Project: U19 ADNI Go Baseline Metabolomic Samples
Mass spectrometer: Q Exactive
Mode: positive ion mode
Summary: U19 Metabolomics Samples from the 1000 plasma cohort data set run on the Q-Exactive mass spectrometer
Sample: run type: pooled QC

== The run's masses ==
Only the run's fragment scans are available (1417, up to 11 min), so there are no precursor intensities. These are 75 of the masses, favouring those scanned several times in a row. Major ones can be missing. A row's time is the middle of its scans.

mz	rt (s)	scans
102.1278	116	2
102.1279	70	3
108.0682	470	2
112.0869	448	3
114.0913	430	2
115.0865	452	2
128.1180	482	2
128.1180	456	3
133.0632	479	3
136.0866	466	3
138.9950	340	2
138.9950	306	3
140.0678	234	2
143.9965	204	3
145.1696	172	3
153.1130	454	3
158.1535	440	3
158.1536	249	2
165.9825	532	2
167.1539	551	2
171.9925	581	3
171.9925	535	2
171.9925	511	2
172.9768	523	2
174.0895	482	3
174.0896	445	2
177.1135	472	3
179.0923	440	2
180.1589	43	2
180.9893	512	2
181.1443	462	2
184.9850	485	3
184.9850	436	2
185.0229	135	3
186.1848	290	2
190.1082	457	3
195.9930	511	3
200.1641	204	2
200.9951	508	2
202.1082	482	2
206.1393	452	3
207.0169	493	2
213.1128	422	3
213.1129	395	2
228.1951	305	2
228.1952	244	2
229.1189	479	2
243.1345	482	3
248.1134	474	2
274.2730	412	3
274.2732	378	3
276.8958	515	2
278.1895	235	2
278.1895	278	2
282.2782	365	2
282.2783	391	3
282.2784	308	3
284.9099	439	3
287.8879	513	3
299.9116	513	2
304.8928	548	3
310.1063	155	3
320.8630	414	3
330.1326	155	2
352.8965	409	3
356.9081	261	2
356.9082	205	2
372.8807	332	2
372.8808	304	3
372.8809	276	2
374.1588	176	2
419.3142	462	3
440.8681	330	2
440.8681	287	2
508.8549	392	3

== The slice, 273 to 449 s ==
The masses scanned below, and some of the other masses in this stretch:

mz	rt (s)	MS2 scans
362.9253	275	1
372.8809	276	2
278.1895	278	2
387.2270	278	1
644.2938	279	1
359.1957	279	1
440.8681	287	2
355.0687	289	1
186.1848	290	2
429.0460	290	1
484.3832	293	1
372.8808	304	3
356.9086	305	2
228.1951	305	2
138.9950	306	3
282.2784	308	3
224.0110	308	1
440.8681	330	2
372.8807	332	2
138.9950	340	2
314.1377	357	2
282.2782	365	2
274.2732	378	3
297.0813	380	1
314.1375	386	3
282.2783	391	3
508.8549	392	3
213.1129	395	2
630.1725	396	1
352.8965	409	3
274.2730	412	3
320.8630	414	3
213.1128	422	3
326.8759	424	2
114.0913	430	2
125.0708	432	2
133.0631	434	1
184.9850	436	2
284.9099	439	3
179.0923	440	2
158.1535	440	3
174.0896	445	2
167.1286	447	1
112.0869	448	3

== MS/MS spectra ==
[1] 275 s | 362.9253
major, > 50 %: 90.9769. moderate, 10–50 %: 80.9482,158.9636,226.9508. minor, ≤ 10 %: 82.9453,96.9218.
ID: Reads as salt cluster ion. Estimated probability 0.80.

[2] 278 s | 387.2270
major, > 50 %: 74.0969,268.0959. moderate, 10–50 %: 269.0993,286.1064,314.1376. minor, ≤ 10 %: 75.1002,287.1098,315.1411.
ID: C22H31N2O4+; most likely C22H30N2O4 as [M+H]+. No structure assigned. Estimated probability 0.90.

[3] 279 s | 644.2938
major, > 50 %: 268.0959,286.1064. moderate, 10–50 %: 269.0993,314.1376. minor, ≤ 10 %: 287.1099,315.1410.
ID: Tentatively Coumarin 314, CCOC(=O)c1cc2cc3c4c(c2oc1=O)CCCN4CCC3 (C18H19NO4, [2M+NH4]+). Another ion of the same compound would help confirm this. Estimated probability 0.52.

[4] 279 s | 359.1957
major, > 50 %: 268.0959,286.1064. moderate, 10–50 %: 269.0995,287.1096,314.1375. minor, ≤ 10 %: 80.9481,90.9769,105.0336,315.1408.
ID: Tentative composition C20H27N2O4+. Some main peaks are unassigned, so the spectrum may be mixed.

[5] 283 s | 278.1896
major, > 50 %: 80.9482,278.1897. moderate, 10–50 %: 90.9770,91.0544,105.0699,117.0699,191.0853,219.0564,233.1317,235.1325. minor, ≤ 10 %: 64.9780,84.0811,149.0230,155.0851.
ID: Losses from the precursor: C2H7N to 233.1317. Peaks explained: 233.1317 C18H17+, 117.0699 C9H9+, 105.0699 C8H9+, 91.0544 C7H7+. Composition C20H24N+; not identified further.

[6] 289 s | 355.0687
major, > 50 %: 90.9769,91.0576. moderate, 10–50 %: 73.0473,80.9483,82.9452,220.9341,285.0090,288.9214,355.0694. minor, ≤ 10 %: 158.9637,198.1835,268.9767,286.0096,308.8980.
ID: Reads as inorganic or metal-containing ion. Estimated probability 0.80.

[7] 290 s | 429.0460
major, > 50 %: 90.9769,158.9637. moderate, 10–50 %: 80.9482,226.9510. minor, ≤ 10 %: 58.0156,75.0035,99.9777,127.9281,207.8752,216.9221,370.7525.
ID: Reads as inorganic or metal-containing ion. Estimated probability 0.80.

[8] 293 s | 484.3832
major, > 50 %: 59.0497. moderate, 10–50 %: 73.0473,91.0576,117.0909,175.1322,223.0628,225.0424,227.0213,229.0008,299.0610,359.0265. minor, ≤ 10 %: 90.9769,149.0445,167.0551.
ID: By mass alone: 149.0445 C5H9O5+, 117.0909 C6H13O2+, 59.0497 C3H7O+. No confident formula. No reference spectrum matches.

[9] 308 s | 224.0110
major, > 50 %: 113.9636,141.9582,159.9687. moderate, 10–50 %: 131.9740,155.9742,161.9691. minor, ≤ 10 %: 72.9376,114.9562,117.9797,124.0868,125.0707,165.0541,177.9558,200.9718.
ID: Reads as inorganic or metal-containing ion. Estimated probability 0.80.

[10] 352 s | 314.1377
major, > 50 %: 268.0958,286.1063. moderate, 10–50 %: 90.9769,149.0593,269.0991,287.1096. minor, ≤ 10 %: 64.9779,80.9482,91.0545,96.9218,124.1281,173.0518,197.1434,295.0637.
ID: Losses from the precursor: C2H4 to 286.1063, C2H6O to 268.0958. [M+H]+ of C18H19NO4, probably Coumarin 314, CCOC(=O)c1cc2cc3c4c(c2oc1=O)CCCN4CCC3. A better scan would help confirm this. Estimated probability 0.81.
Candidates for C18H19NO4 [M+H]+, with the chance of each:
0.81 Coumarin 314, CCOC(=O)c1cc2cc3c4c(c2oc1=O)CCCN4CCC3
0.19 none of these

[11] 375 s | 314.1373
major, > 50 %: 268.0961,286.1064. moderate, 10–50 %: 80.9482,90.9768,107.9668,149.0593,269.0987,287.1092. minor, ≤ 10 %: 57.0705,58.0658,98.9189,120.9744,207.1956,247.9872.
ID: Losses from the precursor: C2H4 to 286.1064, C2H6O to 268.0961. Tentatively Coumarin 314, CCOC(=O)c1cc2cc3c4c(c2oc1=O)CCCN4CCC3 (C18H19NO4, [M+H]+). A better scan would help confirm this. Estimated probability 0.53.
Candidates for C18H19NO4 [M+H]+, with the chance of each:
0.53 Coumarin 314, CCOC(=O)c1cc2cc3c4c(c2oc1=O)CCCN4CCC3
0.47 none of these

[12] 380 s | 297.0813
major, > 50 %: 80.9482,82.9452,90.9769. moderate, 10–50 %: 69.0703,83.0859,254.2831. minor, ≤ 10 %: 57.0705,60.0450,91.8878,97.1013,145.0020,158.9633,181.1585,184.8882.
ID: By mass alone: 83.0859 C6H11+, 69.0703 C5H9+, 60.0450 C2H6NO+. No confident formula. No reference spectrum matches.

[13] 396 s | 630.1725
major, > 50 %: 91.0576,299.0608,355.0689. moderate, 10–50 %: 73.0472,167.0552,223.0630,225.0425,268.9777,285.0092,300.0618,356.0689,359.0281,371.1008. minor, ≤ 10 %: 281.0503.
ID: Reads as siloxane background ion. Estimated probability 0.95.

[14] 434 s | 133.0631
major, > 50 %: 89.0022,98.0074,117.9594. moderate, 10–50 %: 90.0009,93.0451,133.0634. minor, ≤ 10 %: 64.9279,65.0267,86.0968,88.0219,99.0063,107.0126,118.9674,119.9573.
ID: By mass alone: 93.0451 C5H5N2+. No confident formula. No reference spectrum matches.

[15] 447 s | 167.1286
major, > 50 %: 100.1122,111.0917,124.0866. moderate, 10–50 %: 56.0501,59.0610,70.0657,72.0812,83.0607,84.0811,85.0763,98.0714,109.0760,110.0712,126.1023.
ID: Assigned product ions: 111.0917 C6H11N2+, 100.1122 C6H14N+. Tentative composition C8H15N4+. Estimated probability 0.88.

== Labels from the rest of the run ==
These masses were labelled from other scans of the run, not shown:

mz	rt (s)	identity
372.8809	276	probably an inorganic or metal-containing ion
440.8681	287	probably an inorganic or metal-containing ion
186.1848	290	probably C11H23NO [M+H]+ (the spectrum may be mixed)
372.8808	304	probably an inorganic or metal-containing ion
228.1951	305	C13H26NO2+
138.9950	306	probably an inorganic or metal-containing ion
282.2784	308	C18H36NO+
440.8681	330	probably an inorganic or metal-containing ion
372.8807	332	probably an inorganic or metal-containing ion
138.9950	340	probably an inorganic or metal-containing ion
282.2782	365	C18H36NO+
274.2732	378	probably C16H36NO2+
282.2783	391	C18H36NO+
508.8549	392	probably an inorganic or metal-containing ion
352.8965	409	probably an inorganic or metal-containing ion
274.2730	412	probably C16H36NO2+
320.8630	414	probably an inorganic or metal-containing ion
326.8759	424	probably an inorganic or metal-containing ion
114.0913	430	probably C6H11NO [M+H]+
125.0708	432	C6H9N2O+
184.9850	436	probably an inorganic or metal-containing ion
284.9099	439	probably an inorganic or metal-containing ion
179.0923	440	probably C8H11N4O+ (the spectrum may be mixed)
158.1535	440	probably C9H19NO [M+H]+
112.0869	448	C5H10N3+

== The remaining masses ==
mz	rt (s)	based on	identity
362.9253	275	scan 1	probably a salt cluster ion
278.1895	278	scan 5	probably C20H24N+
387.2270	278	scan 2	probably C22H30N2O4 [M+H]+
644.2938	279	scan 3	tentatively Coumarin 314, C18H19NO4 [2M+NH4]+, usually a lab contaminant
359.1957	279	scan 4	tentatively C20H27N2O4+ (the spectrum may be mixed)
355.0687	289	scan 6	probably an inorganic or metal-containing ion
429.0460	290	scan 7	probably an inorganic or metal-containing ion
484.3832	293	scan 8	unknown
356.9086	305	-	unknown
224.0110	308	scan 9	probably an inorganic or metal-containing ion
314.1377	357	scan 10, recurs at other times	likely Coumarin 314, C18H19NO4 [M+H]+, usually a lab contaminant (perhaps background, or a peak's tail)
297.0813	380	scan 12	unknown
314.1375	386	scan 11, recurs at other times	tentatively Coumarin 314, C18H19NO4 [M+H]+, usually a lab contaminant (perhaps background, or a peak's tail)
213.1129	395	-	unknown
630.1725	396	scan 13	probably a siloxane background ion
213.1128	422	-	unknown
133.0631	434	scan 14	unknown
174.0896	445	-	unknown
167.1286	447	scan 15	tentatively C8H15N4+